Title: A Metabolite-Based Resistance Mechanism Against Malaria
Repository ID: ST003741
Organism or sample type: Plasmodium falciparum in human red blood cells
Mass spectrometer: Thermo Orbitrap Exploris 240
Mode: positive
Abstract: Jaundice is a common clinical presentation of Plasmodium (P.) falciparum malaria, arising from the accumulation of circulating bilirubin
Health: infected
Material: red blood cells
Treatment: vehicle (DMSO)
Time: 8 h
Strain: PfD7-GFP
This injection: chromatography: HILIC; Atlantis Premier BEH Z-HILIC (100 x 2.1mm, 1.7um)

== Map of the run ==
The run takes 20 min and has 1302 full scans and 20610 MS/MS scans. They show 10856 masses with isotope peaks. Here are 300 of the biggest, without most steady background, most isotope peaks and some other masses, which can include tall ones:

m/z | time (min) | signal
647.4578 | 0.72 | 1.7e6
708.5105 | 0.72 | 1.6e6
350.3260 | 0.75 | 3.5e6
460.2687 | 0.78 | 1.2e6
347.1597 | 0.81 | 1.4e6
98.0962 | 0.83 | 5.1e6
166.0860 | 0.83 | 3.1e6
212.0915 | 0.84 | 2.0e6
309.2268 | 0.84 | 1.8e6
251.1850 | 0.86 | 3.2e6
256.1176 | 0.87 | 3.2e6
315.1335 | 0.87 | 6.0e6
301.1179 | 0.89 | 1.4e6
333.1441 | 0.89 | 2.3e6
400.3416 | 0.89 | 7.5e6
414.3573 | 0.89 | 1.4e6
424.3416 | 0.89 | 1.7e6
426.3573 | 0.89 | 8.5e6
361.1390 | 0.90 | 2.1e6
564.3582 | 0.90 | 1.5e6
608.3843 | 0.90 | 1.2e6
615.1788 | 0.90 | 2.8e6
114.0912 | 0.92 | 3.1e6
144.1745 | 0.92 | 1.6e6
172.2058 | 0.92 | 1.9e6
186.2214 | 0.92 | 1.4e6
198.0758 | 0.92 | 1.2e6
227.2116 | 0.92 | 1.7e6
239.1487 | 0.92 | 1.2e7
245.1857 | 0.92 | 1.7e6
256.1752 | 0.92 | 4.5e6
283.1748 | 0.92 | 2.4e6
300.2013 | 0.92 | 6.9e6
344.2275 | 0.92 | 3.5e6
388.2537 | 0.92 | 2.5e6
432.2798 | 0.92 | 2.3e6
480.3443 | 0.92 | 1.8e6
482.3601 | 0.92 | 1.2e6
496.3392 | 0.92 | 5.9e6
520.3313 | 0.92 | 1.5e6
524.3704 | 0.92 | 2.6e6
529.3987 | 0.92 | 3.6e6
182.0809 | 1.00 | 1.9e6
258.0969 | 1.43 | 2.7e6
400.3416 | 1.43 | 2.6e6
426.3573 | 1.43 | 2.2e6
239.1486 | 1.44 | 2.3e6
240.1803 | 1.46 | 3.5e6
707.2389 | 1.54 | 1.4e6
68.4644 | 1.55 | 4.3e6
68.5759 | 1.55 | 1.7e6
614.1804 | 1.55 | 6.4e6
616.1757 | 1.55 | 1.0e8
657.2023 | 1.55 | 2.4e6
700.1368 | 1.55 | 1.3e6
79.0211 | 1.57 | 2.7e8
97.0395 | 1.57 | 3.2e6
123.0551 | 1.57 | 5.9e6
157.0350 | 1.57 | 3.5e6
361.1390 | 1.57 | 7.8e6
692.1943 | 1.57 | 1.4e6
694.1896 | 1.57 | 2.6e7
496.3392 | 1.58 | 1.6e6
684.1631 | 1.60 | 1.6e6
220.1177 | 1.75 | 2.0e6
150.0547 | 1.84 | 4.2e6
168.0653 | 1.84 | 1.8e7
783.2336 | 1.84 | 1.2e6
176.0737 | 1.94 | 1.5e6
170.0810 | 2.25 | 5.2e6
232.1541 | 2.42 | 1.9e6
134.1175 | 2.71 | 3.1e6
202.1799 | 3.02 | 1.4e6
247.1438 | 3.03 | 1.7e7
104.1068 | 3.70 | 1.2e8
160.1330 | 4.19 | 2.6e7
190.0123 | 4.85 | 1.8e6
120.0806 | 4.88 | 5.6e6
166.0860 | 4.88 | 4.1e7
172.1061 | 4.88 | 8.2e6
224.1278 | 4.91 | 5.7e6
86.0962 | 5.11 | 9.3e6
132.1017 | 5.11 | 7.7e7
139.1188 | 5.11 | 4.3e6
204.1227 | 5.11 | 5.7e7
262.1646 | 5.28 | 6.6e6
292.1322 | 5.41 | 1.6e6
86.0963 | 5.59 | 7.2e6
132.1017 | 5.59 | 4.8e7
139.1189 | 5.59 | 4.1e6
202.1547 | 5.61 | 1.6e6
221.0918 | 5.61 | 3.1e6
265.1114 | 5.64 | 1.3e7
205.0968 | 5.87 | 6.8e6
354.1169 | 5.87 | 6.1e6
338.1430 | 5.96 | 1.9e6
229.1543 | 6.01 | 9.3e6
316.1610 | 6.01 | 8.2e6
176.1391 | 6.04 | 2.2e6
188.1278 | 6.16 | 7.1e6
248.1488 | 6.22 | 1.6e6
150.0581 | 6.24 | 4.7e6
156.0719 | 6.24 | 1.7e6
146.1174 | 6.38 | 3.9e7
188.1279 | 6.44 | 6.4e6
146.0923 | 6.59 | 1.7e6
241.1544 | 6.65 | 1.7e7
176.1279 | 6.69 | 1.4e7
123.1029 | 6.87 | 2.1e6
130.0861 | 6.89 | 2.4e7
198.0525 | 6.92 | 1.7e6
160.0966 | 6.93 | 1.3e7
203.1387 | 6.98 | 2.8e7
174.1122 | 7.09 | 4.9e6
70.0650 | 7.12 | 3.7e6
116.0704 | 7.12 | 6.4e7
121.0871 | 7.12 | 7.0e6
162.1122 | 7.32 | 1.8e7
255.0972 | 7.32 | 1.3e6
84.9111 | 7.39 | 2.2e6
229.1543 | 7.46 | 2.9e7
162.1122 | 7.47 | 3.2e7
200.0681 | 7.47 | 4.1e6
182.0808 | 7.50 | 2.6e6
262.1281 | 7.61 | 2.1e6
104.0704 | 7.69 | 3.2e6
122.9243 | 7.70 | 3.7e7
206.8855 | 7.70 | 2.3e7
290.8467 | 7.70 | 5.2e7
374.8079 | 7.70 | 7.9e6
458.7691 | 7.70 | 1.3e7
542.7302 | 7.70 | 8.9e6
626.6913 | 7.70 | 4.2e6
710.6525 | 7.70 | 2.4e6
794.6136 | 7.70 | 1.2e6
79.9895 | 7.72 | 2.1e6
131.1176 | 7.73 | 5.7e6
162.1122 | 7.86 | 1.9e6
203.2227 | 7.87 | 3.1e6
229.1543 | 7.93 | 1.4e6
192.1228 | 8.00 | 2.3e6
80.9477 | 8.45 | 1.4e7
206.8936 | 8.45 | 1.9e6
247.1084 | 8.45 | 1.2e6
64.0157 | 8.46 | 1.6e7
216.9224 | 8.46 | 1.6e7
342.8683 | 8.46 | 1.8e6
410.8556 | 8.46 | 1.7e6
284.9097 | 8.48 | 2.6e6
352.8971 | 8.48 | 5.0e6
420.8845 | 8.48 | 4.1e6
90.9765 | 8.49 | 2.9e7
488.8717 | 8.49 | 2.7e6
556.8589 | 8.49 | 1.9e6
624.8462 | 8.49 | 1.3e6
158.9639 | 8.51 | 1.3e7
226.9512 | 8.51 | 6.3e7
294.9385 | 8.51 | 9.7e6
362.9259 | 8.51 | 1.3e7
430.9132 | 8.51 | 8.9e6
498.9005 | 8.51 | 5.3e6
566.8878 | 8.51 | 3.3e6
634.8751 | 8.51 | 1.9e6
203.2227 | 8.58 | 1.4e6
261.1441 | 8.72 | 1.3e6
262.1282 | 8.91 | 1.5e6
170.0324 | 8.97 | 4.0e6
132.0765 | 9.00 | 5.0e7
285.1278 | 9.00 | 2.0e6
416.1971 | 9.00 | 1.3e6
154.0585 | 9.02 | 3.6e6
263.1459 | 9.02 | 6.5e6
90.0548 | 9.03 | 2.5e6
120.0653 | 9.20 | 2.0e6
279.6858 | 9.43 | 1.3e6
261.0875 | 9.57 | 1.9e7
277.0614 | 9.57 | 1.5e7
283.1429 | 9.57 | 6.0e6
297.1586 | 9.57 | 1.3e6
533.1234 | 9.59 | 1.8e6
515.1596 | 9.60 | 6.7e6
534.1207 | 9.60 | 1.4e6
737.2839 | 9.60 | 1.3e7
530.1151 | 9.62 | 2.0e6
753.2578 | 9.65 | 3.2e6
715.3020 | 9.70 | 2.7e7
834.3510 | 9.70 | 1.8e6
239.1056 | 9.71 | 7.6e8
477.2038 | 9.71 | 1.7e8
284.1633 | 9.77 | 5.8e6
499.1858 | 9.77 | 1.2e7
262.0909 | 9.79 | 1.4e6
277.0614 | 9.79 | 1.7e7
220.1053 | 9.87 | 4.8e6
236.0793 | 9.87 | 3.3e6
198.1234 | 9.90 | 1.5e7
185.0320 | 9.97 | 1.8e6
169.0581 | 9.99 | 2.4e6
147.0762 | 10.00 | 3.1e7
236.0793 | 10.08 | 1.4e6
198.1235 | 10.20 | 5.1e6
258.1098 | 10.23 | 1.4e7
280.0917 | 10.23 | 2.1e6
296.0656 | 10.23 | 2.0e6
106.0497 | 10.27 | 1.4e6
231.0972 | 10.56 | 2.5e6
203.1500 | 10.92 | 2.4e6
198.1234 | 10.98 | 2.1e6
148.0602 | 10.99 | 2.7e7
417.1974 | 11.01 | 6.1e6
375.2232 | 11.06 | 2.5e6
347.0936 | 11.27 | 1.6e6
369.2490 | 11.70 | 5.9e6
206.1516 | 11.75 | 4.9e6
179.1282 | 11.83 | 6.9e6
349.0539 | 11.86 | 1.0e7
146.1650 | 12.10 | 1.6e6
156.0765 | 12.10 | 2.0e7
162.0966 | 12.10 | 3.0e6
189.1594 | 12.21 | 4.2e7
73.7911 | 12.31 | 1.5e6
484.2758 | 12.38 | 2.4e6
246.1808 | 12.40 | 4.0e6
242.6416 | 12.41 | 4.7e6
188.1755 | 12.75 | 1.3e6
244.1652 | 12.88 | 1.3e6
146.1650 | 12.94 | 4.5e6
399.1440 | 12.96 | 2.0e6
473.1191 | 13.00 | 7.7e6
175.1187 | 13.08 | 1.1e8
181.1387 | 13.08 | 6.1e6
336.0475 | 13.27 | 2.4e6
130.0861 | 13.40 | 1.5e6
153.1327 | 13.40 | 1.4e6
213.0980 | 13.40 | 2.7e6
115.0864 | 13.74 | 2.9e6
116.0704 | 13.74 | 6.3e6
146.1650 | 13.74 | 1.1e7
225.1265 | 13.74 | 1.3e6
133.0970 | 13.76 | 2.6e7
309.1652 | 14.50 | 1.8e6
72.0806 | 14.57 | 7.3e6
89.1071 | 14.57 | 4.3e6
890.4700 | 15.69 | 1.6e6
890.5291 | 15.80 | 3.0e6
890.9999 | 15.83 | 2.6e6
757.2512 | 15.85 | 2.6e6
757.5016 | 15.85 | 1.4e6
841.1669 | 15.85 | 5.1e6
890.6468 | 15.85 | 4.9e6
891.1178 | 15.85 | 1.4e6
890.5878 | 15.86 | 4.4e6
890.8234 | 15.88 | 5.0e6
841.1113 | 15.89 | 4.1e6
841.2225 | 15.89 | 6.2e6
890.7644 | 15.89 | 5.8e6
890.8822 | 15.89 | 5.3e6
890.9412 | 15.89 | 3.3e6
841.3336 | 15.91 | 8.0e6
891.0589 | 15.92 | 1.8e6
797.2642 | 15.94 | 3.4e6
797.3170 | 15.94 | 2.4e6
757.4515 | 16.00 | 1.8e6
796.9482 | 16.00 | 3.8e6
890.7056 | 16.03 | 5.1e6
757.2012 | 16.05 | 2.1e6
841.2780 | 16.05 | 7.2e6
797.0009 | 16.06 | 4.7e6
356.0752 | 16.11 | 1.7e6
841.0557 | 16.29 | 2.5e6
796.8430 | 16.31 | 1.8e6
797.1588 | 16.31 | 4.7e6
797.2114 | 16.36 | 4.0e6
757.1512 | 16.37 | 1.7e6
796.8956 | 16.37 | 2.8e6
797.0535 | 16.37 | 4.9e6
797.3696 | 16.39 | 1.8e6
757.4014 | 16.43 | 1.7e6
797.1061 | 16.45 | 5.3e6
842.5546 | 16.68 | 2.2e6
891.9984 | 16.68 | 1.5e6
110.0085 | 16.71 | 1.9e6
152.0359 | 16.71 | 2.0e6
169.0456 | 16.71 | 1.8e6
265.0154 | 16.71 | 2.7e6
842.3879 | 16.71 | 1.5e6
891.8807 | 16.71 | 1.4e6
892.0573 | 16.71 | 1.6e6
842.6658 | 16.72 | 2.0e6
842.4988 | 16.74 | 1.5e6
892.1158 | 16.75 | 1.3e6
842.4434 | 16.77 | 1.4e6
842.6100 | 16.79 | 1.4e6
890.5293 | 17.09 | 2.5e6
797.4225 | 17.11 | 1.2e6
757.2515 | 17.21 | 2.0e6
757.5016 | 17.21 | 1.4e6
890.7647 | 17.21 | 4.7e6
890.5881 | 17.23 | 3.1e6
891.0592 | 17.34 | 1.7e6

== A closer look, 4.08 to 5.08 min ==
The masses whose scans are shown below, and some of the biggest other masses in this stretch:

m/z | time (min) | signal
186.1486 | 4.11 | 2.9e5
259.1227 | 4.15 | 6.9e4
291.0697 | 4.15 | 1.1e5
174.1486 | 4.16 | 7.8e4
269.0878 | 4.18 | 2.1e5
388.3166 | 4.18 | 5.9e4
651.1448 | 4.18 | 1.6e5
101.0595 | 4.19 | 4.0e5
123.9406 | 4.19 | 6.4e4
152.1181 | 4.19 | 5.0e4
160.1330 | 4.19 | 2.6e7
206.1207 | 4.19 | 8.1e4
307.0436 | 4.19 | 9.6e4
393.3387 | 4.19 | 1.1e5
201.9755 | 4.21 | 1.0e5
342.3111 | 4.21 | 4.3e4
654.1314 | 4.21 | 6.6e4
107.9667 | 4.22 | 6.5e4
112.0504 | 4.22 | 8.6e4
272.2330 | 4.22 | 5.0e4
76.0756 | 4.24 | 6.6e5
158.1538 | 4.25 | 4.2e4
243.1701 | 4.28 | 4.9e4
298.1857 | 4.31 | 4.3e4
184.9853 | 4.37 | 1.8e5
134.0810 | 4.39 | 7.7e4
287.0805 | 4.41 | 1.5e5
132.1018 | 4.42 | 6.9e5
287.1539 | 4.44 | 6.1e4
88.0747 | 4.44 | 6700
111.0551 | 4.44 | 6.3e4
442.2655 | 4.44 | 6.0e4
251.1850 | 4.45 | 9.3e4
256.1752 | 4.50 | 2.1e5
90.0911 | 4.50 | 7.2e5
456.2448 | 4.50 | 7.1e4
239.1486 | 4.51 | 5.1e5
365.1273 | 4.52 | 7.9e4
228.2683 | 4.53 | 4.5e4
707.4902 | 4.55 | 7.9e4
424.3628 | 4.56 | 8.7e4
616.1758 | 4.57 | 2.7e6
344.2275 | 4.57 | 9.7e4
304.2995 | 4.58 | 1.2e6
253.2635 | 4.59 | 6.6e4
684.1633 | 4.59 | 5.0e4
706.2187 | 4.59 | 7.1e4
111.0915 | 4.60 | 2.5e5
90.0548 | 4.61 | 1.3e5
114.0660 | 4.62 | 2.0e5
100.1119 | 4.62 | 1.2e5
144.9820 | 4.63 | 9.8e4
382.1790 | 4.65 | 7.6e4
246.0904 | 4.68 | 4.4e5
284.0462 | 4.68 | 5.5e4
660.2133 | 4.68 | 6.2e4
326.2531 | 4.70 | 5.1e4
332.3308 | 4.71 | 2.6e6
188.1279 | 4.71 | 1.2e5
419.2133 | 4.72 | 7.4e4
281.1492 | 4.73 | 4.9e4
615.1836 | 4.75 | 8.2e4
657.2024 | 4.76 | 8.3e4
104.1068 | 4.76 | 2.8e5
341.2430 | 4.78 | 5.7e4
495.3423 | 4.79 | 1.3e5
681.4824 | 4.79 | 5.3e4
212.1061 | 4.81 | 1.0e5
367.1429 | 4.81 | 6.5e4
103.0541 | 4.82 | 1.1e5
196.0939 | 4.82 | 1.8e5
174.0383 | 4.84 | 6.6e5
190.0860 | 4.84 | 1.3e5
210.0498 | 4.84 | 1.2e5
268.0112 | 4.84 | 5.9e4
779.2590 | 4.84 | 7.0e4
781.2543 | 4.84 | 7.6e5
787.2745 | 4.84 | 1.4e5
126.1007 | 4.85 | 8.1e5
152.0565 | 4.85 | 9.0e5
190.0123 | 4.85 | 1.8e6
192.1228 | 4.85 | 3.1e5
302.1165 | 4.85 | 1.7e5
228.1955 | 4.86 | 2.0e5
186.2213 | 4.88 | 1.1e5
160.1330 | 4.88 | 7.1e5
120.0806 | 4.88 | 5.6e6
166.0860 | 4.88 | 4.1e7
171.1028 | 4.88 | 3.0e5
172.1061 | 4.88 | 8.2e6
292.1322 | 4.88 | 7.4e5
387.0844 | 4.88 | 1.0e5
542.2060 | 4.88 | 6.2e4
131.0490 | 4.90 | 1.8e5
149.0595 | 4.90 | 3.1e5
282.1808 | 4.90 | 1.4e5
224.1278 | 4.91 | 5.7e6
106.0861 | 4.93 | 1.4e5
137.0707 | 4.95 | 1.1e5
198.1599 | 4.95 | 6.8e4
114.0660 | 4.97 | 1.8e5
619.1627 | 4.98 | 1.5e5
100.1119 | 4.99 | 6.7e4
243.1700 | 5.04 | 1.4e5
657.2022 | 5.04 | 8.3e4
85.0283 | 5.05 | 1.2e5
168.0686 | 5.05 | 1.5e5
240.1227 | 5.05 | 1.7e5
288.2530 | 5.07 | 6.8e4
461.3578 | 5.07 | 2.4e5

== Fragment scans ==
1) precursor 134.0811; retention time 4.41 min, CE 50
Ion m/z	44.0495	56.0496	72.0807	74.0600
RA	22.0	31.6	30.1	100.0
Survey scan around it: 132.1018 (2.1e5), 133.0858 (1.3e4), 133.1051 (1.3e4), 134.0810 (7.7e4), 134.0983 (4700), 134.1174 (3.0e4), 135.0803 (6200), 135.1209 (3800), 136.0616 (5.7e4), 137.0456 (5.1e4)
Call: Ion C5H12NO3+, likely [M+H]+ of C5H11NO3; structure open. Likely class: Carboxylic acids and derivatives.
Fragment ions: 44.0495: C2H6N+; 56.0496: C3H6N+; 72.0807: C4H10N+; 74.0600: C3H8NO+

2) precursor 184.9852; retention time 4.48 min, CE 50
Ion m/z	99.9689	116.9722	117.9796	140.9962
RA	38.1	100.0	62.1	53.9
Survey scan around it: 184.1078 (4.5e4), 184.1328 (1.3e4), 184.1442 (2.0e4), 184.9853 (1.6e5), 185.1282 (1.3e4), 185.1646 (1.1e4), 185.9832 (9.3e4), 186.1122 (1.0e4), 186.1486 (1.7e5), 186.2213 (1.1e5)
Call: Likely inorganic or metal-containing ion.

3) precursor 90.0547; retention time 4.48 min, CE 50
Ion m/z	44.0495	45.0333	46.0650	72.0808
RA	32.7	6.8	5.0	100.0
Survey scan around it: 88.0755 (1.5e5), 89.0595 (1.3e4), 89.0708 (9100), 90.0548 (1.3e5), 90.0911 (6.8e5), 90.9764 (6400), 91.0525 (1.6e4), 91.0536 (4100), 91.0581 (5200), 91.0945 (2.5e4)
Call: Ion C3H8NO2+, likely [M+H]+ of C3H7NO2; structure open. The spectrum may be mixed.

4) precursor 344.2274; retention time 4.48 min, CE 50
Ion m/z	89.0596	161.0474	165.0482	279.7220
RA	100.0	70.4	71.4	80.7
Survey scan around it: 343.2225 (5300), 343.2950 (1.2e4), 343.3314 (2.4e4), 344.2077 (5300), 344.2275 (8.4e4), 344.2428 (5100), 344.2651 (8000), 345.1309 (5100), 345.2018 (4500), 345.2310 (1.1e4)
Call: [M+NH4]+ of C14H30O8; best candidate, uncertain: heptaethylene glycol, OCCOCCOCCOCCOCCOCCOCCO.

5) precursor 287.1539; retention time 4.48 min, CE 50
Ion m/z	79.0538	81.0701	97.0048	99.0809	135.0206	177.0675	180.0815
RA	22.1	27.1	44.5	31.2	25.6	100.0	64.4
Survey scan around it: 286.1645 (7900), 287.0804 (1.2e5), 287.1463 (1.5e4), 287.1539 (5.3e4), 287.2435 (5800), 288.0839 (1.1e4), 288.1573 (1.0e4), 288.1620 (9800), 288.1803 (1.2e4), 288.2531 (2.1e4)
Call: Fragments with one fitting formula: 81.0701 C6H9+, 79.0538 C6H7+. No confident formula. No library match. The spectrum may be mixed.

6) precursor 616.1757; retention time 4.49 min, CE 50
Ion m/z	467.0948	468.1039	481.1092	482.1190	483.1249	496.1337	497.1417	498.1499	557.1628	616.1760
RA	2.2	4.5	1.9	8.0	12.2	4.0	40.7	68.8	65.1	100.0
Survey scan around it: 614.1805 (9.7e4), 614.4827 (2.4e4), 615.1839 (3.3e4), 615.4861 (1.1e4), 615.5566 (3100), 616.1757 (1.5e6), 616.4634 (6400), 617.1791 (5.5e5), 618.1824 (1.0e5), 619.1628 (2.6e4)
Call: Formula candidates: C24H36NNaO14P+ 0.29. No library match.

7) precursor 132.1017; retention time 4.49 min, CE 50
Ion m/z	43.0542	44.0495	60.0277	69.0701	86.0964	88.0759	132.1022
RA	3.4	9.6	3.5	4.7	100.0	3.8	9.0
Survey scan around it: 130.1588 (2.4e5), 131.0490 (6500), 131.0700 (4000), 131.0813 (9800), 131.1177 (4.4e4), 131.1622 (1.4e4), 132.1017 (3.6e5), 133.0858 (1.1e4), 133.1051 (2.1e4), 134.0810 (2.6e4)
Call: [M+H]+ of C6H13NO2; probably Leucine, CC(C)CC(N)C(=O)O or a near isomer. Likely class: Carboxylic acids and derivatives.
Fragment ions: 44.0495: C2H6N+; 69.0701: C5H9+; 86.0964: C5H12N+; 132.1022: C6H14NO2+ precursor

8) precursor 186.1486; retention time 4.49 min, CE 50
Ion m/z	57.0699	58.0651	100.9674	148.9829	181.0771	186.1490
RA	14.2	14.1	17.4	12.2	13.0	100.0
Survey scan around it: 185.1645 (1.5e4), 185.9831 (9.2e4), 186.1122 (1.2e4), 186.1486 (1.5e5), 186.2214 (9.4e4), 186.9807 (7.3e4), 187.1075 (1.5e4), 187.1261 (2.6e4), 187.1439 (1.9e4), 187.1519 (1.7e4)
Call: Tentative composition C10H20NO2+. The spectrum may be mixed.

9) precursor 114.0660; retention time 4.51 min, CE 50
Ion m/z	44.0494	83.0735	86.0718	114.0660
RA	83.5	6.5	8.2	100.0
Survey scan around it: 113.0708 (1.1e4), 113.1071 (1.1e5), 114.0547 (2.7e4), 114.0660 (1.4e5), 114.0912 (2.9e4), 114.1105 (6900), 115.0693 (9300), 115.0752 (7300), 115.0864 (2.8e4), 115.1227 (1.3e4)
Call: Ion C4H8N3O+, likely [M+H]+ of C4H7N3O; structure open.
Fragment ions: 44.0494: C2H6N+; 86.0718: C3H8N3+; 114.0660: C4H8N3O+ precursor
Ranked candidates for C4H7N3O [M+H]+: Creatinine, CN1CC(=O)NC1=N, p=36%; none of these, p=64%

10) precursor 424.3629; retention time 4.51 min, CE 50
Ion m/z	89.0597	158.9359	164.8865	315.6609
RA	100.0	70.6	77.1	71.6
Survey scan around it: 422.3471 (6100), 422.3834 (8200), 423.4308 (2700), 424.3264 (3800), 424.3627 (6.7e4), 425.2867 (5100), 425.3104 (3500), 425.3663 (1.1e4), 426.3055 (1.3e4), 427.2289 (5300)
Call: Tentative composition C22H50NO6+. A better scan would help confirm this. Some main peaks are unassigned, so the spectrum may be mixed.

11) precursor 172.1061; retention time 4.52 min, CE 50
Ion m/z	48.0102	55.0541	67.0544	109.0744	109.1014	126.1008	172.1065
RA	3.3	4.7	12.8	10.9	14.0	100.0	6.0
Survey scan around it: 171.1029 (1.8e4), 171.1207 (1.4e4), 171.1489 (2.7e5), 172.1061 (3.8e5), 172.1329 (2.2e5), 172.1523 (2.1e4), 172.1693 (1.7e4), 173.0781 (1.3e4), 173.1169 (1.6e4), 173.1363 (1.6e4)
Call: Neutral losses: CH2O2 to 126.1008. No confident formula. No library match.

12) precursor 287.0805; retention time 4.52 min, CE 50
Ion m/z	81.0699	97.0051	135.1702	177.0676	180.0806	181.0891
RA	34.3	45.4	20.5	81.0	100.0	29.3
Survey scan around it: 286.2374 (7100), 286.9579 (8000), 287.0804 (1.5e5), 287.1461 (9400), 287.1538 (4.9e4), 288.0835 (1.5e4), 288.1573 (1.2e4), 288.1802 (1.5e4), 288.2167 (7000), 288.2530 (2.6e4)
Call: Tentative composition C9H21O6P2+.
Fragment ions: 81.0699: C6H9+; 97.0051: CH6O3P+; 177.0676: C7H14O3P+
Ranked candidates for C9H20O6P2 [M+H]+: CCC1(COP(C)(=O)OC)COP(C)(=O)OC1, p=38%; none of these, p=62%

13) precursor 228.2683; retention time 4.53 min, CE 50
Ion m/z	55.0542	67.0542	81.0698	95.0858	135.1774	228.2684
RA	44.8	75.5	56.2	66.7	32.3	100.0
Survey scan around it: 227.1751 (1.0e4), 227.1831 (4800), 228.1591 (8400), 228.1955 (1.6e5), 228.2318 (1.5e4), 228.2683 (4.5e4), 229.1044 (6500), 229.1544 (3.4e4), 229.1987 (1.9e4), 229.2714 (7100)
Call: The ion is C15H34N+. The spectrum may be mixed.

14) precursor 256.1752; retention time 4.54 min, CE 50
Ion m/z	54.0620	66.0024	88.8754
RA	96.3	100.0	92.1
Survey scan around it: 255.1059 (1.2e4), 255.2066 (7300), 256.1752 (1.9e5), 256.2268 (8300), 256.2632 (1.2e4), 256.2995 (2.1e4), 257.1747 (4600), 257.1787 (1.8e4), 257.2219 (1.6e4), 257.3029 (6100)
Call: The ion is C10H26NO6+. This ion alone may not settle the call. Some main peaks are unassigned, so the spectrum may be mixed.

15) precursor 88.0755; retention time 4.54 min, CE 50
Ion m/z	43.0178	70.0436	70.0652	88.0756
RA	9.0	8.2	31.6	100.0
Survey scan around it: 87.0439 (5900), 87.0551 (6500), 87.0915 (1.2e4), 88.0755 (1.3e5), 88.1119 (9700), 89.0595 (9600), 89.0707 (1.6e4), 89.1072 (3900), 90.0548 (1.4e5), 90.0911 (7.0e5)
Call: Ion C4H10NO+, likely [M+H]+ of C4H9NO; structure open.
Fragment ions: 43.0178: C2H3O+; 70.0652: C4H8N+; 88.0756: C4H10NO+ precursor
Ranked candidates for C4H9NO [M+H]+: 2-(1-Aziridinyl)ethanol, OCCN1CC1, p=21%; none of these, p=79%

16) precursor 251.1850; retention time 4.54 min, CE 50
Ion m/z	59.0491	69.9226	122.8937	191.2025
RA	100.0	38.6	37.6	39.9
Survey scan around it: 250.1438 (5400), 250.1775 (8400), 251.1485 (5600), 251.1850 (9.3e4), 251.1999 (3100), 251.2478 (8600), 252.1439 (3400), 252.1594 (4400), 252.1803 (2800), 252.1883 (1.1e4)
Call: Tentative composition C12H27O5+.

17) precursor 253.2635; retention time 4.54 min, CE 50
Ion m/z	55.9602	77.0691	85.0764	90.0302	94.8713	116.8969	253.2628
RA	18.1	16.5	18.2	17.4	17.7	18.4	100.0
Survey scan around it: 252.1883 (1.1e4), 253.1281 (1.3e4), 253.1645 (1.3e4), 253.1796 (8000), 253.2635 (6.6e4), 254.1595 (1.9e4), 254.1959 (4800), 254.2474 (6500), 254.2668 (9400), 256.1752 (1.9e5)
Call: The ion is C16H33N2+. A better scan would help confirm this.

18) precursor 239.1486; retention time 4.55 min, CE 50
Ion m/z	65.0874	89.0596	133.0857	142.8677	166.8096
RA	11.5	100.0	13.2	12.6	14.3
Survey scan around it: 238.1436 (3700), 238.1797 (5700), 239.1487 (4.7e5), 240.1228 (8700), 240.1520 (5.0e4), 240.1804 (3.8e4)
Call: [M+H]+ of C10H22O6; best candidate, uncertain: pentaethylene glycol, OCCOCCOCCOCCOCCO.
Fragment ions: 89.0596: C4H9O2+; 133.0857: C6H13O3+
Ranked candidates for C10H22O6 [M+H]+: pentaethylene glycol, OCCOCCOCCOCCOCCO, p=60%; none of these, p=40%

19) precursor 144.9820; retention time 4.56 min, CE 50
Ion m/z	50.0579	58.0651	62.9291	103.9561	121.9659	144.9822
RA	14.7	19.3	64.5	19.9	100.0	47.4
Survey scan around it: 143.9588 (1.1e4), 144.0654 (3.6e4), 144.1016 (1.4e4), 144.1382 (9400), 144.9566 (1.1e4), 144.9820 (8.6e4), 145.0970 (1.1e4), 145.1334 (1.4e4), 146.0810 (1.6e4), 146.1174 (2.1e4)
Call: Likely inorganic or metal-containing ion.

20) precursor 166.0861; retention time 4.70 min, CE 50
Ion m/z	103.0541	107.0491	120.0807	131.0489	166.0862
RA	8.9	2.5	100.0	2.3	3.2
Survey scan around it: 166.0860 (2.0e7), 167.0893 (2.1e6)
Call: [M+H]+ of Phenylalanine (C9H11NO2); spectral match. NC(Cc1ccccc1)C(=O)O. Belongs to Organic acids and derivatives / Carboxylic acids and derivatives.
Fragment ions: 103.0541: C8H7+; 107.0491: C7H7O+; 120.0807: C8H10N+; 131.0489: C9H7O+; 166.0862: C9H12NO2+ precursor

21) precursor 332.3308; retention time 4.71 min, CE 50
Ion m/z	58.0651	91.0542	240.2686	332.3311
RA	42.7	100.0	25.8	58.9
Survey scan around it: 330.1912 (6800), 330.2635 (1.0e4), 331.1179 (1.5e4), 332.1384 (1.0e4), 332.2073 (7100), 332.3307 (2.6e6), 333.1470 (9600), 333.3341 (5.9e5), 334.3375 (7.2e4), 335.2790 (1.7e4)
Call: [M]+ of C23H42N: Benzyl-dimethyl-tetradecylammonium, CCCCCCCCCCCCCC[N+](C)(C)Cc1ccccc1, or an isomer much like it. Likely class: Benzene and substituted derivatives.
Fragment ions: 58.0651: C3H8N+; 91.0542: C7H7+; 240.2686: C16H34N+; 332.3311: C23H42N+ precursor

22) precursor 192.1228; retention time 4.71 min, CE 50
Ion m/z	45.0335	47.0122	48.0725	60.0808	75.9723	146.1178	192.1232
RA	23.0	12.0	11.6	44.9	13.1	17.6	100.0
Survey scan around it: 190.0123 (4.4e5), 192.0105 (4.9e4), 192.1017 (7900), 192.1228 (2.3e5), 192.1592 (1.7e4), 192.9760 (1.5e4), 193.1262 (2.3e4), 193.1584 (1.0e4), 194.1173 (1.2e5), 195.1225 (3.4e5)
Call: The ion is C8H18NO4+.
Fragment ions: 45.0335: C2H5O+; 47.0122: CH3O2+; 60.0808: C3H10N+; 146.1178: C7H16NO2+; 192.1232: C8H18NO4+ precursor

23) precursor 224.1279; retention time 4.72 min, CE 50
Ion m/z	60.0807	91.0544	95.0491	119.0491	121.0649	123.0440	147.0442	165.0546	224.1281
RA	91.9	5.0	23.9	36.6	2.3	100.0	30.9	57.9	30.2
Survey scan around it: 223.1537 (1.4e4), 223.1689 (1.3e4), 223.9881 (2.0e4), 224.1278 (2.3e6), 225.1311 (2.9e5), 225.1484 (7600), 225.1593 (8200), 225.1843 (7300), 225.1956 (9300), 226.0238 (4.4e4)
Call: The ion is C12H18NO3+. Likely class: Carboxylic acids and derivatives.
Fragment ions: 60.0807: C3H10N+; 91.0544: C7H7+; 95.0491: C6H7O+; 119.0491: C8H7O+; 123.0440: C7H7O2+; 147.0442: C9H7O2+; 165.0546: C9H9O3+; 224.1281: C12H18NO3+ precursor

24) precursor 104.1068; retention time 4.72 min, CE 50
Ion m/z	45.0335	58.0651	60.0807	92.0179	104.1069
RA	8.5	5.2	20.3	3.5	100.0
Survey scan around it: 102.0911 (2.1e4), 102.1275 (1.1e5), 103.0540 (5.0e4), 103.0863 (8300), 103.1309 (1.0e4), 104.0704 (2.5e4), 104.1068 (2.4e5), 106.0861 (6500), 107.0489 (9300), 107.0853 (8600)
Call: The ion is C5H14NO+. Likely class: Organonitrogen compounds.
Fragment ions: 45.0335: C2H5O+; 58.0651: C3H8N+; 60.0807: C3H10N+; 104.1069: C5H14NO+ precursor

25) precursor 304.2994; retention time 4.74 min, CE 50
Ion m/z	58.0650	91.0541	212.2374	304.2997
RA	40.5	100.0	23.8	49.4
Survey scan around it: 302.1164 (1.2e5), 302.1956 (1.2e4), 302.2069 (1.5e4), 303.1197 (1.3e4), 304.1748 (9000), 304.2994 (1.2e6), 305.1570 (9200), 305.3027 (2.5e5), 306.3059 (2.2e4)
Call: [M]+ of C21H38N: Benzododecinium, CCCCCCCCCCCC[N+](C)(C)Cc1ccccc1, or an isomer much like it. Likely class: Benzene and substituted derivatives.
Fragment ions: 58.0650: C3H8N+; 91.0541: C7H7+; 212.2374: C14H30N+; 304.2997: C21H38N+ precursor

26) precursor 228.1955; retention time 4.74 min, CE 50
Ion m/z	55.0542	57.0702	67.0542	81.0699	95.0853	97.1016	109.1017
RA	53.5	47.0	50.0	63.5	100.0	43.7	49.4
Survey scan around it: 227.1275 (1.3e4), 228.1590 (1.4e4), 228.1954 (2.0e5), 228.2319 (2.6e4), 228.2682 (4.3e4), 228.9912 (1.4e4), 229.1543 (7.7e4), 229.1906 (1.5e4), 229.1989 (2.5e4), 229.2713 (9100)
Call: The ion is C13H26NO2+.
Fragment ions: 55.0542: C4H7+; 57.0702: C4H9+; 67.0542: C5H7+; 81.0699: C6H9+; 95.0853: C7H11+; 97.1016: C7H13+; 109.1017: C8H13+

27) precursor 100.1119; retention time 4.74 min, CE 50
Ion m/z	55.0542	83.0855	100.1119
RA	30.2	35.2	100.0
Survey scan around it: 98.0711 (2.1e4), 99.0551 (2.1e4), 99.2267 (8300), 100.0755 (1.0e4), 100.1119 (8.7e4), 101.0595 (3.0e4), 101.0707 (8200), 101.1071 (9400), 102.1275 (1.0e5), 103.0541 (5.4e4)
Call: The ion is C6H14N+.
Fragment ions: 55.0542: C4H7+; 83.0855: C6H11+; 100.1119: C6H14N+ precursor

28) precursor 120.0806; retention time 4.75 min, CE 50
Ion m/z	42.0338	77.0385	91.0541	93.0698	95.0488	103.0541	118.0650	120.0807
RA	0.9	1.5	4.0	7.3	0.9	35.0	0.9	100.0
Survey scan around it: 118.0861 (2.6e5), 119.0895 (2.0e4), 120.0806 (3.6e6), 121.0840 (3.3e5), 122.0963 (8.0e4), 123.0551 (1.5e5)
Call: Elutes with scan 20, whose fragments include this mass, so it may be a piece formed before the scan. Without that clue: The ion is C8H10N+. May be an in-source fragment.
Fragment ions: 77.0385: C6H5+; 91.0541: C7H7+; 93.0698: C7H9+; 103.0541: C8H7+; 120.0807: C8H10N+ precursor

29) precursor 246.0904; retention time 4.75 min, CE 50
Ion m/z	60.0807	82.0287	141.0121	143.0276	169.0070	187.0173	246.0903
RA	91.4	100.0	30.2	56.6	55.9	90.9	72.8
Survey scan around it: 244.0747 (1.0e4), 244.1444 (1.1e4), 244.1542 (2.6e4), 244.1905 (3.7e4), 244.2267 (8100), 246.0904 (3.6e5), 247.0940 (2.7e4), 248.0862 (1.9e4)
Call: The ion is C9H16N3O3S+. Likely class: Carboxylic acids and derivatives.
Fragment ions: 60.0807: C3H10N+; 82.0287: C4H4NO+; 141.0121: C5H5N2OS+; 143.0276: C5H7N2OS+; 169.0070: C6H5N2O2S+; 187.0173: C6H7N2O3S+; 246.0903: C9H16N3O3S+ precursor
Ranked candidates for C9H15N3O3S [M+H]+: C[N+](C)(C)C(CC1NC(=S)NC1=O)C(=O)[O-] (in silico), p=8%; C[N+](C)(C)C(C(=O)[O-])C(O)c1c[nH]c(=S)[nH]1, p=6%; none of these, p=86%

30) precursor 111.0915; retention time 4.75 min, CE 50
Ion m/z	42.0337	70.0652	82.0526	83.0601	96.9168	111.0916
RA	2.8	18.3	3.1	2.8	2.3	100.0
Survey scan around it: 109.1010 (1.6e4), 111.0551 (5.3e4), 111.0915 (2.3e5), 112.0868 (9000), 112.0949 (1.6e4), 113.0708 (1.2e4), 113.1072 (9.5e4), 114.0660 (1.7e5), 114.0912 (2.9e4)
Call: The ion is C6H11N2+.
Fragment ions: 42.0337: C2H4N+; 70.0652: C4H8N+; 83.0601: C4H7N2+; 111.0916: C6H11N2+ precursor

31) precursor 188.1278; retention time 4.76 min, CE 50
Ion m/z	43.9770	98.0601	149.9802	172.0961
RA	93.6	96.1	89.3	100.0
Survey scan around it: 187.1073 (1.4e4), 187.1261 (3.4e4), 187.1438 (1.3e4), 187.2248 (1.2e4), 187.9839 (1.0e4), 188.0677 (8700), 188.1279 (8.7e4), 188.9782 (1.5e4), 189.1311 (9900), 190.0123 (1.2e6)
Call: The ion is C9H18NO3+.
Fragment ions: 98.0601: C5H8NO+; 172.0961: C8H14NO3+

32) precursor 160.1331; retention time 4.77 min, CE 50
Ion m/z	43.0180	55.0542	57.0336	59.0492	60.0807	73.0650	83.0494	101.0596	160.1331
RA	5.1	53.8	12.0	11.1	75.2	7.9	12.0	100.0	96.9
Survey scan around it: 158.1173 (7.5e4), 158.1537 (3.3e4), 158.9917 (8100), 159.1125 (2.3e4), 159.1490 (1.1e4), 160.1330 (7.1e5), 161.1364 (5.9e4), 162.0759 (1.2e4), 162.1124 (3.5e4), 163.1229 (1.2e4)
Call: The ion is C8H18NO2+.
Fragment ions: 43.0180: C2H3O+; 55.0542: C4H7+; 57.0336: C3H5O+; 59.0492: C3H7O+; 60.0807: C3H10N+; 73.0650: C4H9O+; 83.0494: C5H7O+; 101.0596: C5H9O2+; 160.1331: C8H18NO2+ precursor

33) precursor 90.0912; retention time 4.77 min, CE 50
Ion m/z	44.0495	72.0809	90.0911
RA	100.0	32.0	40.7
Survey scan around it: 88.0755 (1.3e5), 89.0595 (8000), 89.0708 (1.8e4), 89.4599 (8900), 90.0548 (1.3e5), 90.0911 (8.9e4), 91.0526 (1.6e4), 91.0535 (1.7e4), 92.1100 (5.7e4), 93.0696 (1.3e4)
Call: Ion C4H12NO+, likely [M+H]+ of C4H11NO; structure open. Likely class: Organonitrogen compounds.
Fragment ions: 44.0495: C2H6N+; 72.0809: C4H10N+; 90.0911: C4H12NO+ precursor
Ranked candidates for C4H11NO [M+H]+: Dimethylethanolamine, CN(C)CCO, p=38%; 2-(ethylamino)ethanol, CCNCCO, p=12%; 3-(methylamino)propan-1-ol, CNCCCO, p=4%; none of these, p=46%

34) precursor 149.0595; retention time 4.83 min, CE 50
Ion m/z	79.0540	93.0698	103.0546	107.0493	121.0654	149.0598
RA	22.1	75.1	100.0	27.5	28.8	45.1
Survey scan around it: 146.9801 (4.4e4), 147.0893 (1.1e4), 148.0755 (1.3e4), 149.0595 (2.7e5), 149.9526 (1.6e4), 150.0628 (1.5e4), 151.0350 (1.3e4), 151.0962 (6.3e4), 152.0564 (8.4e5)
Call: Ion C9H9O2+, likely [M+H]+ of C9H8O2; structure open.
Fragment ions: 79.0540: C6H7+; 93.0698: C7H9+; 103.0546: C8H7+; 107.0493: C7H7O+; 121.0654: C8H9O+; 149.0598: C9H9O2+ precursor
Ranked candidates for C9H8O2 [M+H]+: 3-Isochromanone, O=C1Cc2ccccc2CO1, p=14%; none of these, p=86%

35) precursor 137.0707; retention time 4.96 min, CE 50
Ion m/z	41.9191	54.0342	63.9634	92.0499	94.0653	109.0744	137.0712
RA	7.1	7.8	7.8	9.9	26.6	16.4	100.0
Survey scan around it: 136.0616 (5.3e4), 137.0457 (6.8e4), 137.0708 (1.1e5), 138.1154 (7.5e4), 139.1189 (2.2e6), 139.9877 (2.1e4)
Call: The ion is C7H9N2O+.
Fragment ions: 54.0342: C3H4N+; 92.0499: C6H6N+; 94.0653: C6H8N+; 137.0712: C7H9N2O+ precursor

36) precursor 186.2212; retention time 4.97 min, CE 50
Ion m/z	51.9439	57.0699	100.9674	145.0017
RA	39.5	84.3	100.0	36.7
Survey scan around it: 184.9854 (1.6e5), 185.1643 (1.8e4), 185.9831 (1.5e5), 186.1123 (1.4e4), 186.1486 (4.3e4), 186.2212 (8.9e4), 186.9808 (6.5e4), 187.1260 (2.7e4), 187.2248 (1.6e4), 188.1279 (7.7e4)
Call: Tentative composition C12H28N+. Some main peaks are unassigned, so the spectrum may be mixed. The spectrum may be mixed.

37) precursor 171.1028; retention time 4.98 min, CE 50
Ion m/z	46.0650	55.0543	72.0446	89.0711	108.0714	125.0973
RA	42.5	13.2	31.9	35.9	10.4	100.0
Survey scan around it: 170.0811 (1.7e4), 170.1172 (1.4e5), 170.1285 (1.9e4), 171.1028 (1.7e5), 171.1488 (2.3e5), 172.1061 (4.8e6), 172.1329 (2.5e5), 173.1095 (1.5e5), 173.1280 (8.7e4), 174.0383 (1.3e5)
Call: Neutral losses: CH2O2 to 125.0973. Fragments with one fitting formula: 55.0543 C4H7+. No confident formula. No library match. The spectrum may be mixed.

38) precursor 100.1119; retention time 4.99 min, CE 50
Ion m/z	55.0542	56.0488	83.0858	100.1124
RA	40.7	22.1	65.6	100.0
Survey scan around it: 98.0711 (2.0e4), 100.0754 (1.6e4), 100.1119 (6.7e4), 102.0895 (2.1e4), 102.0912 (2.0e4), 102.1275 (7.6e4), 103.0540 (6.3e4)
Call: Ion C6H14N+, likely [M+H]+ of C6H13N; structure open.
Fragment ions: 55.0542: C4H7+; 56.0488: C3H6N+; 83.0858: C6H11+; 100.1124: C6H14N+ precursor
Ranked candidates for C6H13N [M+H]+: 1,2-dimethylcyclobutan-1-amine, CC1CCC1(C)N, p=27%; 3-methylidenepentan-2-amine, C=C(CC)C(C)N, p=9%; Cyclohexylamine, NC1CCCCC1, p=8%; none of these, p=56%

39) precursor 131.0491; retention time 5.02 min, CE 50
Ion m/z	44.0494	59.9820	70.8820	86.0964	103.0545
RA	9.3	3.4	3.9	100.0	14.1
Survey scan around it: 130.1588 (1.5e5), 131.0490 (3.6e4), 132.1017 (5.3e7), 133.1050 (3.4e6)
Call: Neutral losses: CO to 103.0545. Fragments with one fitting formula: 103.0545 C8H7+. No confident formula. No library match.

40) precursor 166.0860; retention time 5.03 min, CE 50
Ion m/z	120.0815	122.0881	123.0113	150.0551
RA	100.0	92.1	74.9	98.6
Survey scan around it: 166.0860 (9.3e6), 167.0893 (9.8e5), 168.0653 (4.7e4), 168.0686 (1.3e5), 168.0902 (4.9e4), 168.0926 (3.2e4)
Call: Ion C9H12NO2+, likely [M+H]+ of C9H11NO2; structure open.
Fragment ions: 120.0815: C8H10N+; 150.0551: C8H8NO2+
Ranked candidates for C9H11NO2 [M+H]+: Phenylalanine, NC(Cc1ccccc1)C(=O)O, p=26%; 4-(Dimethylamino)benzoic acid, CN(C)c1ccc(C(=O)O)cc1, p=11%; none of these, p=63%

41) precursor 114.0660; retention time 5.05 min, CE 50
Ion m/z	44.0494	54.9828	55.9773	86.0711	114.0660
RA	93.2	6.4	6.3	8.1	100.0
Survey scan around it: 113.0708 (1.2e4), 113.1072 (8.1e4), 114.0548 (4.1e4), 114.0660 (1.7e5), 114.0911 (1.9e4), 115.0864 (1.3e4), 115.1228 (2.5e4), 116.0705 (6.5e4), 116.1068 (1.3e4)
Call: Ion C4H8N3O+, likely [M+H]+ of C4H7N3O; structure open.
Fragment ions: 44.0494: C2H6N+; 86.0711: C3H8N3+; 114.0660: C4H8N3O+ precursor

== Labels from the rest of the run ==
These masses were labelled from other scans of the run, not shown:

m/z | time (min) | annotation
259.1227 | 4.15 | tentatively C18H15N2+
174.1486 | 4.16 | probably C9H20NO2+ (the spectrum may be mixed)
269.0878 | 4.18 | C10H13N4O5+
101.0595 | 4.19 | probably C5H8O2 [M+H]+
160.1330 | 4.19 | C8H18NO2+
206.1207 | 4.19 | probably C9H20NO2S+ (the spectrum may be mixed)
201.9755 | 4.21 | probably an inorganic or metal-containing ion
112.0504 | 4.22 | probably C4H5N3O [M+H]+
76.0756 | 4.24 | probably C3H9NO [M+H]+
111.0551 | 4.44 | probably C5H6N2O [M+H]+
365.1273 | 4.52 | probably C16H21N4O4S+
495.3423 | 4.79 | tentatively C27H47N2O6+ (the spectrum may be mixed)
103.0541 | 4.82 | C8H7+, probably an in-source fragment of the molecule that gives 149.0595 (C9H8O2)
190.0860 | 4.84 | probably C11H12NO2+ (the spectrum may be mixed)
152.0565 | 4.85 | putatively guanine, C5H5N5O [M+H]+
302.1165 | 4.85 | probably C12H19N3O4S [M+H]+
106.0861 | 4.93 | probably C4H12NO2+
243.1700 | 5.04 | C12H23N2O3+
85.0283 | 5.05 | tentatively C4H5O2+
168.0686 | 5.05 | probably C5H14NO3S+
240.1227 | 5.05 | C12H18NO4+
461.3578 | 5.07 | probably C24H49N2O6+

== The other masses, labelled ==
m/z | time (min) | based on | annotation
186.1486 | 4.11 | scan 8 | tentatively C10H20NO2+ (the spectrum may be mixed)
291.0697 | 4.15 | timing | probably [M+Na]+ of the molecule that gives 269.0878 (C10H12N4O5)
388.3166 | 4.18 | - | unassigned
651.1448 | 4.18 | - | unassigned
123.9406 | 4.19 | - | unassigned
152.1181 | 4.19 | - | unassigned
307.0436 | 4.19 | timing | probably [M+K]+ of the molecule that gives 269.0878 (C10H12N4O5)
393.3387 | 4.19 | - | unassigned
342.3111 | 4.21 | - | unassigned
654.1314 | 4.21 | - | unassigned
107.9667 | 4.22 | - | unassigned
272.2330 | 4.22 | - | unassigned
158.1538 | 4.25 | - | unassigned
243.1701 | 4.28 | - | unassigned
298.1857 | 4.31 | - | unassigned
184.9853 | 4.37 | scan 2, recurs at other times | probably an inorganic or metal-containing ion (perhaps background, or a peak's tail)
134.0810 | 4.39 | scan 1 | probably C5H11NO3 [M+H]+
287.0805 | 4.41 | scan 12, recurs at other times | tentatively C9H21O6P2+ (perhaps background, or a peak's tail)
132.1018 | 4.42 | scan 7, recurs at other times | likely Leucine or an isomer, C6H13NO2 [M+H]+ (perhaps background, or a peak's tail)
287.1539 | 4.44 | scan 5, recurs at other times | unassigned (perhaps background, or a peak's tail)
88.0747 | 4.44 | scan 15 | probably C4H9NO [M+H]+
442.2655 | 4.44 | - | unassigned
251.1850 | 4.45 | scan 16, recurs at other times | tentatively C12H27O5+ (perhaps background, or a peak's tail)
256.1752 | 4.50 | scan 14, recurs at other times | probably C10H26NO6+ (the spectrum may be mixed) (perhaps background, or a peak's tail)
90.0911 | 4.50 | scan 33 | probably C4H11NO [M+H]+
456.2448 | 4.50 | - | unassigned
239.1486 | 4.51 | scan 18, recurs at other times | tentatively pentaethylene glycol, C10H22O6 [M+H]+, usually a lab contaminant (perhaps background, or a peak's tail)
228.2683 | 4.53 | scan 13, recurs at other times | probably C15H34N+ (the spectrum may be mixed) (perhaps background, or a peak's tail)
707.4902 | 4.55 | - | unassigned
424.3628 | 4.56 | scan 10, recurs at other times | tentatively C22H50NO6+ (the spectrum may be mixed) (perhaps background, or a peak's tail)
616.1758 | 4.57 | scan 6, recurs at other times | unassigned (perhaps background, or a peak's tail)
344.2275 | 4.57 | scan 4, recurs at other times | tentatively heptaethylene glycol, C14H30O8 [M+NH4]+, usually a lab contaminant (perhaps background, or a peak's tail)
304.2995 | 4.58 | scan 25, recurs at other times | Benzododecinium or an isomer, C21H38N [M]+, usually a lab contaminant (perhaps background, or a peak's tail)
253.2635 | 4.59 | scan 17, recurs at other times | probably C16H33N2+ (perhaps background, or a peak's tail)
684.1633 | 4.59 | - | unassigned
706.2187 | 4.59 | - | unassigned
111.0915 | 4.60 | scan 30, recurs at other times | C6H11N2+ (perhaps background, or a peak's tail)
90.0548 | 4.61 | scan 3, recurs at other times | probably C3H7NO2 [M+H]+ (the spectrum may be mixed) (perhaps background, or a peak's tail)
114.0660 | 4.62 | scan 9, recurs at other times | probably C4H7N3O [M+H]+ (perhaps background, or a peak's tail)
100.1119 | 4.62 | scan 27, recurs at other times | C6H14N+ (perhaps background, or a peak's tail)
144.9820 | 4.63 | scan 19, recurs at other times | probably an inorganic or metal-containing ion (perhaps background, or a peak's tail)
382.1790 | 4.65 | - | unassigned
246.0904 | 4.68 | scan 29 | C9H16N3O3S+
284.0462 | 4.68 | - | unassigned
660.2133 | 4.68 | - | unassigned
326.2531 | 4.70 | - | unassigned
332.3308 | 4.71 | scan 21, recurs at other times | Benzyl-dimethyl-tetradecylammonium or an isomer, C23H42N [M]+, usually a lab contaminant (perhaps background, or a peak's tail)
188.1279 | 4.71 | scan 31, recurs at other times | C9H18NO3+ (perhaps background, or a peak's tail)
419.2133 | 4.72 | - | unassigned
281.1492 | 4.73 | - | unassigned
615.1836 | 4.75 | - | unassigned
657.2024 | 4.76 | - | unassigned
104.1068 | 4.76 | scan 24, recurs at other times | C5H14NO+ (perhaps background, or a peak's tail)
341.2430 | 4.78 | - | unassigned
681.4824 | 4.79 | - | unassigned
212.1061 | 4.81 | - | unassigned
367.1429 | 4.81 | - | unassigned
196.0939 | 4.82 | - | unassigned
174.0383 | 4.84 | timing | probably [M+Na]+ of the molecule that gives 152.0565 (putatively guanine)
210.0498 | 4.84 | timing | probably [M+2Na-H]+ of the molecule that gives 166.0860 (putatively Phenylalanine)
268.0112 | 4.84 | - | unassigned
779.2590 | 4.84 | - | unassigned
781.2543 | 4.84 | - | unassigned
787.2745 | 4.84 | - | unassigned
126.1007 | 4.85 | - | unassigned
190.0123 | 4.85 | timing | probably [M+K]+ of the molecule that gives 152.0565 (putatively guanine)
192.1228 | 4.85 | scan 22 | C8H18NO4+
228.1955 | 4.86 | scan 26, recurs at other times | C13H26NO2+ (perhaps background, or a peak's tail)
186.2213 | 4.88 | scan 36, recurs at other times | tentatively C12H28N+ (the spectrum may be mixed) (perhaps background, or a peak's tail)
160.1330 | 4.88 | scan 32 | C8H18NO2+
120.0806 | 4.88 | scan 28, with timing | C8H10N+, probably an in-source fragment of the molecule that gives 166.0860 (putatively Phenylalanine)
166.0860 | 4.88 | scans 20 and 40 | putatively Phenylalanine, C9H11NO2 [M+H]+
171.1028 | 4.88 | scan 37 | unassigned
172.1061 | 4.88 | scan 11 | unassigned
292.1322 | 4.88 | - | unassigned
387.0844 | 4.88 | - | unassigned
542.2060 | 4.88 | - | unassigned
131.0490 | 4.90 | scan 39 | unassigned
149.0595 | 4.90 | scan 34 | probably C9H8O2 [M+H]+
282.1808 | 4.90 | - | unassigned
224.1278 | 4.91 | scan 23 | C12H18NO3+
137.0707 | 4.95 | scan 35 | C7H9N2O+
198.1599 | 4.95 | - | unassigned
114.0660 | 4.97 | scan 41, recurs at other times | probably C4H7N3O [M+H]+ (perhaps background, or a peak's tail)
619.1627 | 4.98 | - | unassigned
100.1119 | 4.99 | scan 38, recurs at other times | probably C6H13N [M+H]+ (perhaps background, or a peak's tail)
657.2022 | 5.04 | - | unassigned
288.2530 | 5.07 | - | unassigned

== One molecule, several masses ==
- At 4.18 min, 3 masses probably come from one molecule, C10H12N4O5: 269.0878 [M+H]+, 291.0697 [M+Na]+ and 307.0436 [M+K]+.
- At 4.85 min, 3 masses probably come from one molecule, putatively guanine (C5H5N5O): 152.0565 [M+H]+, 174.0383 [M+Na]+ and 190.0123 [M+K]+.
- At 4.88 min, 3 masses probably come from one molecule, putatively Phenylalanine (C9H11NO2): 166.0860 [M+H]+, 210.0498 [M+2Na-H]+ and 120.0806 fragment.
- At 4.90 min, 2 masses probably come from one molecule, C9H8O2: 149.0595 [M+H]+ and 103.0541 fragment.